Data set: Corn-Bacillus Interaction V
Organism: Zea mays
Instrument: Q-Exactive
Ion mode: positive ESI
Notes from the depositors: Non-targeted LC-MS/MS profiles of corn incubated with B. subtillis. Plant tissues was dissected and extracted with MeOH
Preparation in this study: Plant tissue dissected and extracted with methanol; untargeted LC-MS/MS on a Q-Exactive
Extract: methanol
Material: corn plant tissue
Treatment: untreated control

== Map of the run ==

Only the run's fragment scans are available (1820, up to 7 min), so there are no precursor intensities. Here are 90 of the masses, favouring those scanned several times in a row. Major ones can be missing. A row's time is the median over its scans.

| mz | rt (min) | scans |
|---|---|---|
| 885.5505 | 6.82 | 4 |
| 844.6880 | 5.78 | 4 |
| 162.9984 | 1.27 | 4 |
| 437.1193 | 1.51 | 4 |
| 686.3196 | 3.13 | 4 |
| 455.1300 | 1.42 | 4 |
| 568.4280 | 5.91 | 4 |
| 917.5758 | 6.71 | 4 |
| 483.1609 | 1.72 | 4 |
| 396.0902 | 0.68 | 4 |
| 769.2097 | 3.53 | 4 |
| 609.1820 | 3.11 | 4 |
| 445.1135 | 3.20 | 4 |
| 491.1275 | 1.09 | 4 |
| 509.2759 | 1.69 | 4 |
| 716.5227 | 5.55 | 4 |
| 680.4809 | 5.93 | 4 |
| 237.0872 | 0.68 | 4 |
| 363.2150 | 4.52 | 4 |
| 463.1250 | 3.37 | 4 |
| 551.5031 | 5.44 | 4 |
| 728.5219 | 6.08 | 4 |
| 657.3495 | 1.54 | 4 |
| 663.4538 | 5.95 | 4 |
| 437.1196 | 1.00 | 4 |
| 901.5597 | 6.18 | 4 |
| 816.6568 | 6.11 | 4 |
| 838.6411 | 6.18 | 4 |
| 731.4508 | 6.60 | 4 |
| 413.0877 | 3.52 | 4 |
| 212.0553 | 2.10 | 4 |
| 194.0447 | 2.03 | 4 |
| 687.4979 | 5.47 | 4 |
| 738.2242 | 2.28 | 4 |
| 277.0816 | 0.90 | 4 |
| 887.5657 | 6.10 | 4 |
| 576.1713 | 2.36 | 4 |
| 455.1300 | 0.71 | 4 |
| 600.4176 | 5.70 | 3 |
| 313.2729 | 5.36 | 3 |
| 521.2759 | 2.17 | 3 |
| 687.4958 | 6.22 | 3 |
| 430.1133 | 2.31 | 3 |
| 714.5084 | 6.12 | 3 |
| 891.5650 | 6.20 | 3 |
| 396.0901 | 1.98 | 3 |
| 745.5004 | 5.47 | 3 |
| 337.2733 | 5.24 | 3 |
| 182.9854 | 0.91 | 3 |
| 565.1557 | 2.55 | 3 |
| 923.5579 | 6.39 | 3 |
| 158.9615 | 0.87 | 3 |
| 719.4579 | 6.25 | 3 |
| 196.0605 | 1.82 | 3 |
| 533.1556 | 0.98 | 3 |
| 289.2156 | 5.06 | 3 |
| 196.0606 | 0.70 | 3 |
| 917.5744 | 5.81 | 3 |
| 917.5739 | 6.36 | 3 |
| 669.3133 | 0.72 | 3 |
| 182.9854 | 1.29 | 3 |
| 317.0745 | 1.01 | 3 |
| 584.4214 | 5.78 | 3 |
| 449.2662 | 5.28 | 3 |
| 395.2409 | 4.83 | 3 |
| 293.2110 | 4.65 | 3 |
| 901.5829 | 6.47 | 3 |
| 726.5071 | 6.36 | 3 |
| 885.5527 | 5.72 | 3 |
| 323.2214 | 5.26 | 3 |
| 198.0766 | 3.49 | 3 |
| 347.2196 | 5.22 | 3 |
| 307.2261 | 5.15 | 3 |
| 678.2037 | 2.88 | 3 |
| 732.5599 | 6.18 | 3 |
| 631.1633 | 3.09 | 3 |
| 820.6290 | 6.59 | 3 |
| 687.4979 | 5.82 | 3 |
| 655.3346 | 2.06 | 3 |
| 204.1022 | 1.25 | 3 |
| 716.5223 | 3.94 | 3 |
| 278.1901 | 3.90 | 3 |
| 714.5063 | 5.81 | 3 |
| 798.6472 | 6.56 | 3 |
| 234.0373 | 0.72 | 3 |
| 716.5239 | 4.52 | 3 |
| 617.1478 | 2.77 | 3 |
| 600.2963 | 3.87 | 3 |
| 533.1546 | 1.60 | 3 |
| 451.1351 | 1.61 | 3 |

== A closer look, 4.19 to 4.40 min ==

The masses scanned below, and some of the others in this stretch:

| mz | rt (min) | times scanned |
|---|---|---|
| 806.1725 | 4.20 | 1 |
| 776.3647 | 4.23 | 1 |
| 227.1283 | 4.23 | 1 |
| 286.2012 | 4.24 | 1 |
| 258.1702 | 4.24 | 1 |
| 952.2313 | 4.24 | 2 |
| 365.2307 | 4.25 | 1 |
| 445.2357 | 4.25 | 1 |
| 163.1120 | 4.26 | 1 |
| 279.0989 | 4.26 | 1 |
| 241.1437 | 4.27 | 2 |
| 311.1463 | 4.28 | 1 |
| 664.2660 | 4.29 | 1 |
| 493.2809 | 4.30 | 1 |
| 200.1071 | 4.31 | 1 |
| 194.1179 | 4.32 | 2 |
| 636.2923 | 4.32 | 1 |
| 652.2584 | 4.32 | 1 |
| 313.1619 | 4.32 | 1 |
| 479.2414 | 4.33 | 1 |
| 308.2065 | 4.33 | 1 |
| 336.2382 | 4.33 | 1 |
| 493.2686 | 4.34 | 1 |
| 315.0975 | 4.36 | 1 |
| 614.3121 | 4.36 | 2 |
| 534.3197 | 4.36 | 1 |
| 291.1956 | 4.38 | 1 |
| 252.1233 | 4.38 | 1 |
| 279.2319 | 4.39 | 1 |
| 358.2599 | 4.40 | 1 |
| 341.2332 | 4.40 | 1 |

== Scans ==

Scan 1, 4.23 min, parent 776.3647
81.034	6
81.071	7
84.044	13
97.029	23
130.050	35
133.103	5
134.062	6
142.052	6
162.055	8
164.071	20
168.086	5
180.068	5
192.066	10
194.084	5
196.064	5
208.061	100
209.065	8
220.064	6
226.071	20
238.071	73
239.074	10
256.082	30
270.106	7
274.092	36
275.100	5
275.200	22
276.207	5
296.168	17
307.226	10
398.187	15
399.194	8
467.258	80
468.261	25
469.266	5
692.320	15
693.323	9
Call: Small ions: 130.050 C5H8NO3+, 97.029 C5H5O2+, 84.044 C4H6NO+. No confident formula. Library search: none.

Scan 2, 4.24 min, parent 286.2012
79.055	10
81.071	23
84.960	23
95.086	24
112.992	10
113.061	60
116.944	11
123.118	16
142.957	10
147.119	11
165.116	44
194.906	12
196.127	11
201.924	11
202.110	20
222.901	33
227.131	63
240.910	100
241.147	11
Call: The ion is C15H28NO4+. A better scan would help confirm this. Much of the strong signal is not assigned to this ion.

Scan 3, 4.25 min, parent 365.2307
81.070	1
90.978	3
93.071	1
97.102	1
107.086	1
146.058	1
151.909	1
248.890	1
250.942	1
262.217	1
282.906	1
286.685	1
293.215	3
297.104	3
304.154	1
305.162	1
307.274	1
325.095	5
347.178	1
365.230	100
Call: Small ions: 107.086 C8H11+, 81.070 C6H9+. No confident formula. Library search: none.

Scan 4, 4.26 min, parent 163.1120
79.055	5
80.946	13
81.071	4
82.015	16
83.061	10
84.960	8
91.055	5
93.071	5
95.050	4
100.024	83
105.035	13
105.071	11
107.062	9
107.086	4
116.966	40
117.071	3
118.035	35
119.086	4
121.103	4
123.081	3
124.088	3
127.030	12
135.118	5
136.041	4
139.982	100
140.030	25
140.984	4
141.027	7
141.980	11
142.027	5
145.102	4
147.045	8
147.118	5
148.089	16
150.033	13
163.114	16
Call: Ion formula probably C11H15O+. Much of the strong signal is not assigned to this ion.

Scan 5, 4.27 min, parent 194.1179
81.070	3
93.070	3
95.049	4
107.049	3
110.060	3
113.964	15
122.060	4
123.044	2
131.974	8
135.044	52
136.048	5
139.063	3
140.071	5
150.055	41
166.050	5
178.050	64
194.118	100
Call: Likely formula C11H15NO2 ([M+H]+, ion C11H16NO2+).
Assigned peaks:
  194.118 C11H16NO2+ (precursor)
  150.055 C8H8NO2+ (C3H8 lost)
  140.071 C7H10NO2+ (C4H6 lost)
  135.044 C8H7O2+ (C3H9N lost)
  122.060 C7H8NO+ (C4H8O lost)
  110.060 C6H8NO+ (C5H8O lost)
  107.049 C7H7O+ (C4H9NO lost)
  95.049 C6H7O+ (C5H9NO lost)
  93.070 C7H9+
  81.070 C6H9+

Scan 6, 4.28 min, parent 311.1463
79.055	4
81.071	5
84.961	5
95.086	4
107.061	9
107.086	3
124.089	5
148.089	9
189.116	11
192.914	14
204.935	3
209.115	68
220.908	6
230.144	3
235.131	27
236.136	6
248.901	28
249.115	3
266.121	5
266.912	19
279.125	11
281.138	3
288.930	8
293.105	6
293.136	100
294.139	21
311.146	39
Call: Likely formula C14H24O6 ([M+Na]+, ion C14H24NaO6+).
Assigned peaks:
  311.146 C14H24NaO6+ (precursor)
  293.136 C14H22NaO5+ (H2O lost)
  235.131 C12H20NaO3+ (C2H4O3 lost)
  209.115 C10H18NaO3+
  95.086 C7H11+
  81.071 C6H9+

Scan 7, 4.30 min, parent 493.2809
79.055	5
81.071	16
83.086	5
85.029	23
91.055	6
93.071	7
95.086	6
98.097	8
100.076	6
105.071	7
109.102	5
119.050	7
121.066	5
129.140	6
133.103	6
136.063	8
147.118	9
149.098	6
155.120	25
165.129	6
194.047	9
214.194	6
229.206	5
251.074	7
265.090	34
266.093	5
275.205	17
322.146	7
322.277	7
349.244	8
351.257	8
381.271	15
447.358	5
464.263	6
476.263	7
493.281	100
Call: The ion is C28H37N4O4+. A better scan would help confirm this.

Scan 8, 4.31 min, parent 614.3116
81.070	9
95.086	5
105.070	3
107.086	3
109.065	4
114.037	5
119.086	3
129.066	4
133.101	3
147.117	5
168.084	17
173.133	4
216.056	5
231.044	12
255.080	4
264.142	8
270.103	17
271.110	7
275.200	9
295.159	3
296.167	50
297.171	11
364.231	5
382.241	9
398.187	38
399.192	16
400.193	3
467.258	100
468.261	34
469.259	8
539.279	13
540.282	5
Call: Likely formula C29H47N3O9S ([M+H]+, ion C29H48N3O9S+). Likely class: Carboxylic acids and derivatives. This ion alone may not settle the call.
Assigned peaks:
  539.279 C27H43N2O7S+ (C2H5NO2 lost)
  467.258 C24H39N2O5S+
  398.187 C19H30N2O5S+•
  382.241 C21H36NO3S+
  364.231 C21H34NO2S+
  296.167 C16H26NO2S+
  275.200 C18H27O2+
  270.103 C18H12N3+
  264.142 C15H22NOS+
  168.084 C9H14NS+
  147.117 C11H15+
  114.037 C5H8NS+
  109.065 C7H9O+
  95.086 C7H11+
  81.070 C6H9+

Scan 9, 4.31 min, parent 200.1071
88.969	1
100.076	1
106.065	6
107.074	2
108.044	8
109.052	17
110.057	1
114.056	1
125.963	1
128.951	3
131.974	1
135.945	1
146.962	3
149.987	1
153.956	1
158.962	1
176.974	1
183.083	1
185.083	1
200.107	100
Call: Likely formula C13H13NO ([M+H]+, ion C13H14NO+). Likely class: Benzene and substituted derivatives.
Ranked candidates for C13H13NO [M+H]+:
  p-(p-Toluidino)phenol, Cc1ccc(Nc2ccc(O)cc2)cc1: 0.16
  4-(2-methylanilino)phenol, Cc1ccccc1Nc1ccc(O)cc1: 0.03
  none of these: 0.81
Assigned peaks:
  200.107 C13H14NO+ (precursor)
  109.052 C6H7NO+•
  108.044 C6H6NO+ (C7H8 lost)
  106.065 C7H8N+ (C6H6O lost)
  100.076 C5H10NO+

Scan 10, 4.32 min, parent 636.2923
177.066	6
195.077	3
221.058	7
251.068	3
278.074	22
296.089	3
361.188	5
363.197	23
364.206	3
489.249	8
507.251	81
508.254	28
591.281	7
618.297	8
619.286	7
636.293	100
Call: Elutes with scan 8, and the two masses fit one molecule, C29H47N3O9S, as [M+H]+ there and [M+Na]+ here. So this ion is probably C29H47N3NaO9S+.
Assigned peaks:
  636.293 C29H47N3NaO9S+ (precursor)
  507.251 C24H40N2NaO6S+
  363.197 C19H32NaO3S+
  177.066 C9H9N2O2+

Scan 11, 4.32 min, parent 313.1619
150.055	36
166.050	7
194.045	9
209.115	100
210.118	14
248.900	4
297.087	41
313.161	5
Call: Ion formula probably C14H26NaO6+. This ion alone may not settle the call.
Assigned peaks:
  313.161 C14H26NaO6+ (precursor)
  209.115 C10H18NaO3+

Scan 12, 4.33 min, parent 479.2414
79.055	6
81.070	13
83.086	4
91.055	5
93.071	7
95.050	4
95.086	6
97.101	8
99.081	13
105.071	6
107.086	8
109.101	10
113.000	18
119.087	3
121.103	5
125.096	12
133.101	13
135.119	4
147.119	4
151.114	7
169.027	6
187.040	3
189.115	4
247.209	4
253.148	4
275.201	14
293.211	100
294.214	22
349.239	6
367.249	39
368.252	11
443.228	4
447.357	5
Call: Small ions: 133.101 C10H13+, 125.096 C8H13O+, 109.101 C8H13+, 107.086 C8H11+, 99.081 C6H11O+, 97.101 C7H13+, 95.086 C7H11+, 81.070 C6H9+, 79.055 C6H7+. No confident formula. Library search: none.

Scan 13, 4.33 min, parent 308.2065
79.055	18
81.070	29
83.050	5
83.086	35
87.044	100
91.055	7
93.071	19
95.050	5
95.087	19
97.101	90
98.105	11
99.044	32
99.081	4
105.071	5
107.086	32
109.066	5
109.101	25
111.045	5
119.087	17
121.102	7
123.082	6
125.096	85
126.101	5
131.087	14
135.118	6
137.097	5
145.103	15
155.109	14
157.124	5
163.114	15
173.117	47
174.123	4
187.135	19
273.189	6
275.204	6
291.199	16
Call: Small ions: 173.117 C9H17O3+, 125.096 C8H13O+, 107.086 C8H11+, 99.044 C5H7O2+, 97.101 C7H13+, 91.055 C7H7+, 87.044 C4H7O2+, 83.086 C6H11+, 83.050 C5H7O+, 81.070 C6H9+. Ranked ion formulas (unconfirmed): C14H30NO6+, score 0.47. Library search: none.

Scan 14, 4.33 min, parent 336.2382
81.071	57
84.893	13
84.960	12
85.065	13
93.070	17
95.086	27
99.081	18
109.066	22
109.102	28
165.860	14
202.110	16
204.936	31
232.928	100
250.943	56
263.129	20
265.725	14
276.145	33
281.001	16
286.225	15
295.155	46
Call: Ion formula probably C16H34NO6+. The call may need more than this one scan. Much of the strong signal is not assigned to this ion.

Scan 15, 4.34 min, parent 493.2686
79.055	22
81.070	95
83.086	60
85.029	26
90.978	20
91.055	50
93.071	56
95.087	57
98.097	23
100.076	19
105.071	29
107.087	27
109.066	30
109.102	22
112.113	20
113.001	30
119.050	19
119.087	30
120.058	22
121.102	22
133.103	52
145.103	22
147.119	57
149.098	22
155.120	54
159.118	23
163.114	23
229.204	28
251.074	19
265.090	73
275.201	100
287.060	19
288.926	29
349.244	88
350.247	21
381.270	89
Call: Small ions: 100.076 C5H10NO+, 98.097 C6H12N+, 91.055 C7H7+, 85.029 C4H5O2+, 81.070 C6H9+. Possible markers: 91.055 (benzyl or tropylium). No confident formula. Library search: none.

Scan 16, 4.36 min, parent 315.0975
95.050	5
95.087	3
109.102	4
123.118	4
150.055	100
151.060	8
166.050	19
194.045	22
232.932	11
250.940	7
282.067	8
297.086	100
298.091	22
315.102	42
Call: Precursor loses H2O to 297.086. Ranked ion formulas (unconfirmed): C16H15N2O5+, score 0.97. If right, neutral C16H14N2O5, [M+H]+. If C16H15N2O5+: assigned ions: 297.086 C16H13N2O4+, 194.045 C9H8NO4+, 166.050 C8H8NO3+, 150.055 C8H8NO2+, 95.050 C6H7O+. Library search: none.

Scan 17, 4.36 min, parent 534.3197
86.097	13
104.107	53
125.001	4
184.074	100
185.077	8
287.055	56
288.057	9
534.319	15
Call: Likely the lipid PC 18:2 (C26H48NO8P, [M+H]+). A better scan would help confirm this.
Assigned peaks:
  534.319 C26H49NO8P+ (precursor)
  184.074 C5H15NO4P+
  104.107 C5H14NO+
  86.097 C5H12N+

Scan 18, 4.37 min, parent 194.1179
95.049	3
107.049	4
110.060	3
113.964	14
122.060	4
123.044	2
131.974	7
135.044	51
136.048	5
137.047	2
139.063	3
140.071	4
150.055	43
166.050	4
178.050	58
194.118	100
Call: Likely formula C11H15NO2 ([M+H]+, ion C11H16NO2+).
Assigned peaks:
  194.118 C11H16NO2+ (precursor)
  150.055 C8H8NO2+ (C3H8 lost)
  140.071 C7H10NO2+ (C4H6 lost)
  135.044 C8H7O2+ (C3H9N lost)
  122.060 C7H8NO+ (C4H8O lost)
  110.060 C6H8NO+ (C5H8O lost)
  107.049 C7H7O+ (C4H9NO lost)
  95.049 C6H7O+ (C5H9NO lost)

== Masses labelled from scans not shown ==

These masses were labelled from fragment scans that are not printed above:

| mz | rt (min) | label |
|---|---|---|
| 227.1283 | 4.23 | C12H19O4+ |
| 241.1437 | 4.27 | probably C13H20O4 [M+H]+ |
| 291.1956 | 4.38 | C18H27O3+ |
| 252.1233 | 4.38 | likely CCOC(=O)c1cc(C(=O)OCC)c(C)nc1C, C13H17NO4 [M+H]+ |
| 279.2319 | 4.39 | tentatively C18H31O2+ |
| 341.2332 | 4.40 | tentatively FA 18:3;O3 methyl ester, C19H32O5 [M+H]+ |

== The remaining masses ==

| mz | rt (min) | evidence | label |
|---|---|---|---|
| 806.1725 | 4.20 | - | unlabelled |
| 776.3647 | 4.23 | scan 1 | unlabelled |
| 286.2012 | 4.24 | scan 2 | probably C15H28NO4+ (the spectrum may be mixed) |
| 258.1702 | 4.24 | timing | probably [M+NH4]+ of the molecule that gives 241.1437 (C13H20O4) |
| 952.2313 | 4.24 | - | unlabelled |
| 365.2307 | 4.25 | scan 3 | unlabelled |
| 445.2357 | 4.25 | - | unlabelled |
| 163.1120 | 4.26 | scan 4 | tentatively C11H15O+ (the spectrum may be mixed) |
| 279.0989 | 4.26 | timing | probably [M+K]+ of the molecule that gives 241.1437 (C13H20O4) |
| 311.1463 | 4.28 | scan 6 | probably C14H24O6 [M+Na]+ |
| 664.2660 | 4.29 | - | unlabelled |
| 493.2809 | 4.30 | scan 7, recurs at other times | probably C28H37N4O4+ (perhaps background, or a peak's tail) |
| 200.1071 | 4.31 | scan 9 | probably C13H13NO [M+H]+ |
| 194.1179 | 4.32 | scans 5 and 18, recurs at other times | probably C11H15NO2 [M+H]+ (perhaps background, or a peak's tail) |
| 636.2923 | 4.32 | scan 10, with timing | probably [M+Na]+ of the molecule that gives 614.3121 (C29H47N3O9S) |
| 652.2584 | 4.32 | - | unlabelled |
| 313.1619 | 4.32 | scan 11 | tentatively C14H26NaO6+ |
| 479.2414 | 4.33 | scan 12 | unlabelled |
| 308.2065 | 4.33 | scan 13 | unlabelled |
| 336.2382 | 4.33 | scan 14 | tentatively C16H34NO6+ (the spectrum may be mixed) |
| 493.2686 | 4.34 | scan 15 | unlabelled |
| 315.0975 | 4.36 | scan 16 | unlabelled |
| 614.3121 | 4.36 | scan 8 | probably C29H47N3O9S [M+H]+ |
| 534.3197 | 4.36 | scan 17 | likely PC 18:2, C26H48NO8P [M+H]+ |
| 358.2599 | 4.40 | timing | probably [M+NH4]+ of the molecule that gives 341.2332 (tentatively FA 18:3;O3 methyl ester) |

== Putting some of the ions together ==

- At 4.27 min, 3 masses probably come from one molecule, C13H20O4: 241.1437 [M+H]+, 258.1702 [M+NH4]+ and 279.0989 [M+K]+.
- At 4.36 min, 2 masses probably come from one molecule, C29H47N3O9S: 614.3121 [M+H]+ and 636.2923 [M+Na]+.
- At 4.40 min, 2 masses probably come from one molecule, tentatively FA 18:3;O3 methyl ester (C19H32O5): 341.2332 [M+H]+ and 358.2599 [M+NH4]+.